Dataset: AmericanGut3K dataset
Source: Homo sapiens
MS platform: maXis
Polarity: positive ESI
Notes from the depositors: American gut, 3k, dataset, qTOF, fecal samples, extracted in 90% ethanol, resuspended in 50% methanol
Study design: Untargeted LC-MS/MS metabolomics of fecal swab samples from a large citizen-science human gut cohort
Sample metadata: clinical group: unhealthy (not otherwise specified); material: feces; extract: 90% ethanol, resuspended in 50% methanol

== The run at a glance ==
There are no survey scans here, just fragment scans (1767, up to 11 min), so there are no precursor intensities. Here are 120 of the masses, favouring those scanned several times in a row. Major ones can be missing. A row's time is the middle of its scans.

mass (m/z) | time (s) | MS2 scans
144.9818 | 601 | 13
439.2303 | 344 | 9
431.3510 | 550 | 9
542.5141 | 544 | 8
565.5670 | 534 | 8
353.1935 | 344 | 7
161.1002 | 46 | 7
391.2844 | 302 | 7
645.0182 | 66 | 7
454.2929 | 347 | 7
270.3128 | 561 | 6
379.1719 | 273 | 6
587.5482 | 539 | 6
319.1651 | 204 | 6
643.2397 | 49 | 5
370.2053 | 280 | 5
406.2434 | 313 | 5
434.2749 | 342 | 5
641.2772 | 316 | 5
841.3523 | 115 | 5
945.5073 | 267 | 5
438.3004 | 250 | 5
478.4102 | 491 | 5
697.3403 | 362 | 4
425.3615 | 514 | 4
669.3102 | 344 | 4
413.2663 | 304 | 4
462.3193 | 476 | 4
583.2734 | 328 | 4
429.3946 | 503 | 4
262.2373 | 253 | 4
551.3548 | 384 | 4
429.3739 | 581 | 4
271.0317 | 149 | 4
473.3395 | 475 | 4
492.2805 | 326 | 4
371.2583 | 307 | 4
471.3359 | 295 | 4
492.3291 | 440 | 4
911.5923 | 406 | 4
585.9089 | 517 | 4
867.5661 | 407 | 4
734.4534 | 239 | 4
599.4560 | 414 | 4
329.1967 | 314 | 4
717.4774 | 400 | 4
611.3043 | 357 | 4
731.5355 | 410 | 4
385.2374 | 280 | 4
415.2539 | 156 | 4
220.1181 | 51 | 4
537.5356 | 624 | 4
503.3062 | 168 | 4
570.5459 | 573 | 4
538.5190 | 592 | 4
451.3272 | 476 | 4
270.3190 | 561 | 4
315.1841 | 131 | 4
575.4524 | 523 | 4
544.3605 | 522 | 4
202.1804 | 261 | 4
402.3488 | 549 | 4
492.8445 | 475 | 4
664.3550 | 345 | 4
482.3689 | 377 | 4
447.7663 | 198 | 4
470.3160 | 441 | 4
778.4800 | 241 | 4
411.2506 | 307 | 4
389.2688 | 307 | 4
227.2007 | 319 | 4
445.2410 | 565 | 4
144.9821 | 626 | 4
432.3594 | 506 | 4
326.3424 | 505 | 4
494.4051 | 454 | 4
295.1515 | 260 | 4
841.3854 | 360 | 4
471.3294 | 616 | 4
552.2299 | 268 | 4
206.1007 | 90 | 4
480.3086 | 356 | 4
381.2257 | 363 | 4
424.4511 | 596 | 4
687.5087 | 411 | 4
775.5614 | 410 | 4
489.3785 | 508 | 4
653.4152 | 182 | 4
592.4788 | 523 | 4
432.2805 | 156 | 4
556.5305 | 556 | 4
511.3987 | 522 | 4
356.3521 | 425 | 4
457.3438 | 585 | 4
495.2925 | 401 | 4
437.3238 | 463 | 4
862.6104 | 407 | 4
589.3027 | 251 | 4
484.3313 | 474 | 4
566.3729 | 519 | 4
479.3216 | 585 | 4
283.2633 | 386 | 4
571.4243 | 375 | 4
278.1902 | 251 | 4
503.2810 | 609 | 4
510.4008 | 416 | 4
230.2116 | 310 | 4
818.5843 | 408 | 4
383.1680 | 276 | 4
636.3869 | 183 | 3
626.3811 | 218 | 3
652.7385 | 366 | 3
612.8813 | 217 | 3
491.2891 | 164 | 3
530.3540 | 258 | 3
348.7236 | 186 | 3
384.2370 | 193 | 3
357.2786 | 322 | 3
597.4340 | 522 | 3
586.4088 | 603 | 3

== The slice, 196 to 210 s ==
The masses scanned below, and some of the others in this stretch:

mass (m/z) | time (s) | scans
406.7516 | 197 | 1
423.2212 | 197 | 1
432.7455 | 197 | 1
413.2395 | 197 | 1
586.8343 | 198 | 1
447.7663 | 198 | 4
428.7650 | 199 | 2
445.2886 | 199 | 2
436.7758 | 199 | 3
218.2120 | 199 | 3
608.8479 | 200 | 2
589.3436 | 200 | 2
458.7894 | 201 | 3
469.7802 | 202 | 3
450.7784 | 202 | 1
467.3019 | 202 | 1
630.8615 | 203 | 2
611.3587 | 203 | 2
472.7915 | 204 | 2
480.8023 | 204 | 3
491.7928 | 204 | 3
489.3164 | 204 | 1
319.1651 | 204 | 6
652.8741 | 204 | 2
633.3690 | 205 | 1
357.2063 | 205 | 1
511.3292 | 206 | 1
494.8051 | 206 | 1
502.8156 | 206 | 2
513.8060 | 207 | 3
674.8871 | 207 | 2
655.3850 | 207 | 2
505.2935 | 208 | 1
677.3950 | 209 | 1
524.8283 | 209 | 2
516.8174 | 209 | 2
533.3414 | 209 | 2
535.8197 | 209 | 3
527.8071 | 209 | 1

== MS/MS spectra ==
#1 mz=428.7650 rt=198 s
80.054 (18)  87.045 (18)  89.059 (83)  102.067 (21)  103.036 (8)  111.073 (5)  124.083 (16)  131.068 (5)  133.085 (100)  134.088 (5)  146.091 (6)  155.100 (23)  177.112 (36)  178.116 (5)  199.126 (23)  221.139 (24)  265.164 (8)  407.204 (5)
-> By mass alone: 146.091 C5H12N3O2+, 89.059 C4H9O2+, 87.045 C4H7O2+. Possible markers: 89.059 (polyethylene glycol unit). No formula scored well. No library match.

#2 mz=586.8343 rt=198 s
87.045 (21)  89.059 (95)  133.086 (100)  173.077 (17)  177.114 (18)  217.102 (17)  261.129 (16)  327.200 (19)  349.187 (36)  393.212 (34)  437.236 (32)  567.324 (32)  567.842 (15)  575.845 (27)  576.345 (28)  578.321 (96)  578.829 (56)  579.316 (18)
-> By mass alone: 89.059 C4H9O2+, 87.045 C4H7O2+. Possible markers: 89.059 (polyethylene glycol unit). No formula scored well. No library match.

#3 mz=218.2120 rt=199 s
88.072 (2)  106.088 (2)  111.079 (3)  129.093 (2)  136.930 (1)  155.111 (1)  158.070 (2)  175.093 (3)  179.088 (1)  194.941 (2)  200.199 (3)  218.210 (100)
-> Best ion formula, uncertain: C12H28NO2+.

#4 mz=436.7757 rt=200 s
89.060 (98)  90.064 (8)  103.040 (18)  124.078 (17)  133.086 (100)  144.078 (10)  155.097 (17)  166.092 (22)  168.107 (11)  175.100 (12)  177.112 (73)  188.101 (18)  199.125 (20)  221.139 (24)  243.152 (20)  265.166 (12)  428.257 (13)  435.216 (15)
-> By mass alone: 133.086 C6H13O3+, 89.060 C4H9O2+. Possible markers: 133.086 (polyethylene glycol unit), 89.060 (polyethylene glycol unit). No formula scored well. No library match.

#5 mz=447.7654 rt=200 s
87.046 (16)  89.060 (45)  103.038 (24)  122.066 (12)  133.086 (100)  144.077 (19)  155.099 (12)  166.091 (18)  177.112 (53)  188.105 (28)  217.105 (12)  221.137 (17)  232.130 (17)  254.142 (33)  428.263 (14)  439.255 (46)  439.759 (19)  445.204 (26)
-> By mass alone: 133.086 C6H13O3+, 103.038 C4H7O3+, 89.060 C4H9O2+. Possible markers: 133.086 (polyethylene glycol unit), 89.060 (polyethylene glycol unit). No formula scored well. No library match.

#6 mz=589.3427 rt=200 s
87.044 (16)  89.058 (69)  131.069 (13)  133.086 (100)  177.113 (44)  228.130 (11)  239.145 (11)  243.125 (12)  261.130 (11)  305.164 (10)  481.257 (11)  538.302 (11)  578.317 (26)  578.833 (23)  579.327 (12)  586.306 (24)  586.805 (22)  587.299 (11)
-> Composition C26H53O14+; not identified further. A better scan would help confirm this.

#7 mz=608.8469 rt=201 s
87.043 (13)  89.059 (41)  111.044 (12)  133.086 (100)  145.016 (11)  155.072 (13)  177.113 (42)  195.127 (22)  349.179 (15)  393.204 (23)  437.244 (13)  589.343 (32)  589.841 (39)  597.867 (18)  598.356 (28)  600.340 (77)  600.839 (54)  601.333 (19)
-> By mass alone: 133.086 C6H13O3+, 89.059 C4H9O2+. Possible markers: 133.086 (polyethylene glycol unit), 89.059 (polyethylene glycol unit). No formula scored well. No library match.

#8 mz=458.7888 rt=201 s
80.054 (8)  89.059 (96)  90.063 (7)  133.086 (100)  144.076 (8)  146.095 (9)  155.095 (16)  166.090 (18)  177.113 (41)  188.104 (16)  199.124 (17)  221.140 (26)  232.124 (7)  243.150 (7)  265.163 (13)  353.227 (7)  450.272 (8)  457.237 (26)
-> By mass alone: 146.095 C10H12N+, 144.076 C5H10N3O2+, 89.059 C4H9O2+. Possible markers: 89.059 (polyethylene glycol unit). No formula scored well. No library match.

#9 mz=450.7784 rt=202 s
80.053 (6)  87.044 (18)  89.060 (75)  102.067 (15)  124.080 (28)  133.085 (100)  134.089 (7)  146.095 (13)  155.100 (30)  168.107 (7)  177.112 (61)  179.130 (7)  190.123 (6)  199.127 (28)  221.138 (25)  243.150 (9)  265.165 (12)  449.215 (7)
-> By mass alone: 89.060 C4H9O2+, 87.044 C4H7O2+. Possible markers: 89.060 (polyethylene glycol unit). No formula scored well. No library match.

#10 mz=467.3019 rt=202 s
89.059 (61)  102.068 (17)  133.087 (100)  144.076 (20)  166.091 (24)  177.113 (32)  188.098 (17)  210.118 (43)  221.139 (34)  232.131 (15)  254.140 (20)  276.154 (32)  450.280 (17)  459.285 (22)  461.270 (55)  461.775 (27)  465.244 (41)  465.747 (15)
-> Best ion formula, uncertain: C26H43O7+. A better scan would help confirm this.

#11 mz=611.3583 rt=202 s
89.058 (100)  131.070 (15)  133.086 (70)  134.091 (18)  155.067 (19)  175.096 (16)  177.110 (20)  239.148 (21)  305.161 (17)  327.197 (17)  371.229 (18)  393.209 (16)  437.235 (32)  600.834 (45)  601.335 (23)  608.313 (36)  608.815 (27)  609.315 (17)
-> Best ion formula, uncertain: C34H52NaO8+. A better scan would help confirm this. Estimated probability 0.55.
Annotated peaks: 131.070 C6H11O3+; 155.067 C6H12NaO3+; 175.096 C8H15O4+; 239.148 C10H23O6+; 305.161 C14H25O7+

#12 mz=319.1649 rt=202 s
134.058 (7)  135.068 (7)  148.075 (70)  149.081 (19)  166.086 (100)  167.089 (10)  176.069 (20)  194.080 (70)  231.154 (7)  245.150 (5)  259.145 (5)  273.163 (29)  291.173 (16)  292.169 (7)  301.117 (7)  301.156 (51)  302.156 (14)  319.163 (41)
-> Ion C17H23N2O4+, likely [M+H]+ of C17H22N2O4; structure open. A better scan would help confirm this. Estimated probability 0.79.
Annotated peaks: 148.075 C9H10NO+; 149.081 C6H13O4+; 166.086 C9H12NO2+; 194.080 C10H12NO3+; 319.163 precursor

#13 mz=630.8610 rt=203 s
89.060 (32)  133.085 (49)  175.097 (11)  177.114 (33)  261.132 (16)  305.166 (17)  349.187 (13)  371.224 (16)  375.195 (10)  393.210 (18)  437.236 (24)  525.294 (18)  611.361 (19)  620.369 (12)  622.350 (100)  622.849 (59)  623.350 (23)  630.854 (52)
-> By mass alone: 89.060 C4H9O2+. Possible markers: 89.060 (polyethylene glycol unit). No formula scored well. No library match.

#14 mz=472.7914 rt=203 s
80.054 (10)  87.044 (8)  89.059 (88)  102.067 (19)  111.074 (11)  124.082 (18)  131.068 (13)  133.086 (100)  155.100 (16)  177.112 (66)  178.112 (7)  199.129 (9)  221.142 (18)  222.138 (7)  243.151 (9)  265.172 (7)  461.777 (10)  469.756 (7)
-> By mass alone: 133.086 C6H13O3+, 89.059 C4H9O2+, 87.044 C4H7O2+. Possible markers: 133.086 (polyethylene glycol unit), 89.059 (polyethylene glycol unit). No formula scored well. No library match.

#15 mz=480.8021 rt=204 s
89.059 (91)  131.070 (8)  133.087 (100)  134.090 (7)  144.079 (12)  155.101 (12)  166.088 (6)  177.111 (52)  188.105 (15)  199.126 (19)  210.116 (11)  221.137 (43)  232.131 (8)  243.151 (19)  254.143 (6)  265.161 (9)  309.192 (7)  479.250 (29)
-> By mass alone: 89.059 C4H9O2+. Possible markers: 89.059 (polyethylene glycol unit). No formula scored well. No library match.

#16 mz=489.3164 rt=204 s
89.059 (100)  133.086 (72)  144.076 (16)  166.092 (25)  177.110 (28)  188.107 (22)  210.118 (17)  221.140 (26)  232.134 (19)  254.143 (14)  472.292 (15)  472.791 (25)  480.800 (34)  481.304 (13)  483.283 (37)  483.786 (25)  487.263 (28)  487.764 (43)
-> By mass alone: 144.076 C5H10N3O2+, 133.086 C6H13O3+, 89.059 C4H9O2+. Possible markers: 133.086 (polyethylene glycol unit), 89.059 (polyethylene glycol unit). No formula scored well. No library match.

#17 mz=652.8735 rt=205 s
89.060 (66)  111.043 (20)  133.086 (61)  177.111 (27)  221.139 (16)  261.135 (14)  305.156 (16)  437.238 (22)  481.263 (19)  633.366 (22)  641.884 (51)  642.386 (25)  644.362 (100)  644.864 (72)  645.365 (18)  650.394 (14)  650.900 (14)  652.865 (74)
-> By mass alone: 89.060 C4H9O2+. Possible markers: 89.060 (polyethylene glycol unit). No formula scored well. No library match.

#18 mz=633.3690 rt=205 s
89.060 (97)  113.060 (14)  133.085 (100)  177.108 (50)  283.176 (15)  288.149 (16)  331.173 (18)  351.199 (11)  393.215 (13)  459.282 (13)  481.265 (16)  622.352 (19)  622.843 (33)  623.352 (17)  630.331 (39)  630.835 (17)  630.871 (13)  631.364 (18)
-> Likely COC(=O)CCOCCOCCOCCOCCOCCOCCOCCOCCOCCOCCOCCOCCO (C28H56O15, [M+H]+). Estimated probability 0.71.
Chance of each structure for C28H56O15 [M+H]+: COC(=O)CCOCCOCCOCCOCCOCCOCCOCCOCCOCCOCCOCCOCCO, p=0.71; other, p=0.29
Annotated peaks: 89.060 C4H9O2+; 113.060 C6H9O2+; 133.085 C6H13O3+; 283.176 C12H27O7+; 288.149 C21H20O+•; 331.173 C16H27O7+; 351.199 C16H31O8+; 459.282 C20H43O11+

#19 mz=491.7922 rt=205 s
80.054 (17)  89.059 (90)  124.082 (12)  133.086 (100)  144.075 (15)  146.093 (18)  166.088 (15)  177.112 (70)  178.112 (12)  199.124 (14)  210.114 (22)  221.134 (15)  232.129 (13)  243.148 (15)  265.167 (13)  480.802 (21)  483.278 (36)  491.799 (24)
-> By mass alone: 133.086 C6H13O3+, 89.059 C4H9O2+. Possible markers: 133.086 (polyethylene glycol unit), 89.059 (polyethylene glycol unit). No formula scored well. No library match.

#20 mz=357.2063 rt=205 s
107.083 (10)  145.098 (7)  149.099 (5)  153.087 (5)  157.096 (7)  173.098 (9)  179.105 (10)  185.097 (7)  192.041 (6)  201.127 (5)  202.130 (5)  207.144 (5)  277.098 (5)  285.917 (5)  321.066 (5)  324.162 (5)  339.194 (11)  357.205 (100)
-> Best ion formula, uncertain: C22H29O4+.

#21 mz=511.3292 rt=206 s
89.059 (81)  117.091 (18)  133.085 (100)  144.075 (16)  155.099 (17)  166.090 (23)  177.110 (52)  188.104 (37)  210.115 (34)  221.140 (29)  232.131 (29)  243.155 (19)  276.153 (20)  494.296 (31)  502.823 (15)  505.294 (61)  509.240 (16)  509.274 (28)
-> Best ion formula, uncertain: C28H47O8+. A better scan would help confirm this. Some main peaks are unassigned, so the spectrum may be mixed.

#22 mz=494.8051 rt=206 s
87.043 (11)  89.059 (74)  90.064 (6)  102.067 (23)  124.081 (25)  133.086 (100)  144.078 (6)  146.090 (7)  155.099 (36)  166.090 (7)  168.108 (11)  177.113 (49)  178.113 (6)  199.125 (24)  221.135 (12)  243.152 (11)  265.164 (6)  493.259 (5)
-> By mass alone: 89.059 C4H9O2+, 87.043 C4H7O2+. Possible markers: 89.059 (polyethylene glycol unit). No formula scored well. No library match.

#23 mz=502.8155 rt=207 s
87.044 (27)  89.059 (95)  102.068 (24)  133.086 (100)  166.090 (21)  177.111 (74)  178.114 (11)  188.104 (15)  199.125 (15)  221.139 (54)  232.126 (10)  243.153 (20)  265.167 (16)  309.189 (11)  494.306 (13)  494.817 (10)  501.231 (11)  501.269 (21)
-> By mass alone: 89.059 C4H9O2+, 87.044 C4H7O2+. Possible markers: 89.059 (polyethylene glycol unit). No formula scored well. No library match.

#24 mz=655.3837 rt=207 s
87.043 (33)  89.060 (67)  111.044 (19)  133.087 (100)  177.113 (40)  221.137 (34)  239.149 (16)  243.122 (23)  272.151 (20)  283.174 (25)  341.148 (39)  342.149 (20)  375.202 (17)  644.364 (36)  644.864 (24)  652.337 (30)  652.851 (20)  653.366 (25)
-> By mass alone: 133.087 C6H13O3+, 111.044 C6H7O2+, 89.060 C4H9O2+, 87.043 C4H7O2+. Possible markers: 133.087 (polyethylene glycol unit), 89.060 (polyethylene glycol unit). No formula scored well. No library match.

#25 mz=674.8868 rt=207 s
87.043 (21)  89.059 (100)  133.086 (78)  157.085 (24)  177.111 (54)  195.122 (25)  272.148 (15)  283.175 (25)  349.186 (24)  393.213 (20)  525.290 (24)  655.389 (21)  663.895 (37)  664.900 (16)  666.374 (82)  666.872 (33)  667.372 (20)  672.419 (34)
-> By mass alone: 89.059 C4H9O2+, 87.043 C4H7O2+. Possible markers: 89.059 (polyethylene glycol unit). No formula scored well. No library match.

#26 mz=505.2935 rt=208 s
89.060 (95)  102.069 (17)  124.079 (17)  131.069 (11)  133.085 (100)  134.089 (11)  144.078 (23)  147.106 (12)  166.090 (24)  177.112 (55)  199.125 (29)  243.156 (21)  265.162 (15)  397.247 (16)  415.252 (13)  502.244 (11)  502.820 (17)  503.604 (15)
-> By mass alone: 89.060 C4H9O2+. Possible markers: 89.060 (polyethylene glycol unit). No formula scored well. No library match.

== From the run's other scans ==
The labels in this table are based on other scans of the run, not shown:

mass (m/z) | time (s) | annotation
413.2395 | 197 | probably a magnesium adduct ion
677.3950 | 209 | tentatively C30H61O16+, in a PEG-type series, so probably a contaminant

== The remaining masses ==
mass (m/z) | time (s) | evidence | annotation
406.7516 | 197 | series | probably a PEG-type polymer or detergent, one of a series 44.026 Da apart in neutral mass
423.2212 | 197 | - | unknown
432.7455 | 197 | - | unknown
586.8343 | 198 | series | probably a PEG-type polymer or detergent, one of a series 44.026 Da apart in neutral mass
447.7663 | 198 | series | probably a PEG-type polymer or detergent, one of a series 44.026 Da apart in neutral mass
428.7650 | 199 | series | probably a PEG-type polymer or detergent, one of a series 44.026 Da apart in neutral mass
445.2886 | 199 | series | probably a PEG-type polymer or detergent, one of a series 44.026 Da apart in neutral mass
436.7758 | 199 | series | probably a PEG-type polymer or detergent, one of a series 44.026 Da apart in neutral mass
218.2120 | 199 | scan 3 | tentatively C12H28NO2+
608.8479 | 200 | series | probably a PEG-type polymer or detergent, one of a series 44.026 Da apart in neutral mass
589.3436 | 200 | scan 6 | probably C26H53O14+, in a PEG-type series, so probably a contaminant
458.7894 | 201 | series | probably a PEG-type polymer or detergent, one of a series 44.026 Da apart in neutral mass
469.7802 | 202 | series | probably a PEG-type polymer or detergent, one of a series 44.026 Da apart in neutral mass
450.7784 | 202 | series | probably a PEG-type polymer or detergent, one of a series 44.026 Da apart in neutral mass
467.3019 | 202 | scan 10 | tentatively C26H43O7+, in a PEG-type series, so probably a contaminant
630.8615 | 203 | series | probably a PEG-type polymer or detergent, one of a series 44.026 Da apart in neutral mass
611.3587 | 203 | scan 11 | tentatively C34H52NaO8+, in a PEG-type series, so probably a contaminant
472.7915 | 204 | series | probably a PEG-type polymer or detergent, one of a series 44.026 Da apart in neutral mass
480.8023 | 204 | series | probably a PEG-type polymer or detergent, one of a series 44.026 Da apart in neutral mass
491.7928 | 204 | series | probably a PEG-type polymer or detergent, one of a series 44.026 Da apart in neutral mass
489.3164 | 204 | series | probably a PEG-type polymer or detergent, one of a series 44.026 Da apart in neutral mass
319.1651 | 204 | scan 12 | probably C17H22N2O4 [M+H]+
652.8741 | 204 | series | probably a PEG-type polymer or detergent, one of a series 44.026 Da apart in neutral mass
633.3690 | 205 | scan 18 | likely COC(=O)CCOCCOCCOCCOCCOCCOCCOCCOCCOCCOCCOCCOCCO, C28H56O15 [M+H]+, usually a lab contaminant
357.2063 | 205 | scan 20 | tentatively C22H29O4+
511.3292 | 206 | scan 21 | tentatively C28H47O8+ (the spectrum may be mixed), in a PEG-type series, so probably a contaminant
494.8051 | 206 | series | probably a PEG-type polymer or detergent, one of a series 44.026 Da apart in neutral mass
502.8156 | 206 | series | probably a PEG-type polymer or detergent, one of a series 44.026 Da apart in neutral mass
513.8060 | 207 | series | probably a PEG-type polymer or detergent, one of a series 44.026 Da apart in neutral mass
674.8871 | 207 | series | probably a PEG-type polymer or detergent, one of a series 44.026 Da apart in neutral mass
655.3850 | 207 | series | probably a PEG-type polymer or detergent, one of a series 44.026 Da apart in neutral mass
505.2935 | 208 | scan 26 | unknown
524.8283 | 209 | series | probably a PEG-type polymer or detergent, one of a series 44.026 Da apart in neutral mass
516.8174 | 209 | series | probably a PEG-type polymer or detergent, one of a series 44.026 Da apart in neutral mass
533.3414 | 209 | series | probably a PEG-type polymer or detergent, one of a series 44.026 Da apart in neutral mass
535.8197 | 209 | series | probably a PEG-type polymer or detergent, one of a series 44.026 Da apart in neutral mass
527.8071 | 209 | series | probably a PEG-type polymer or detergent, one of a series 44.026 Da apart in neutral mass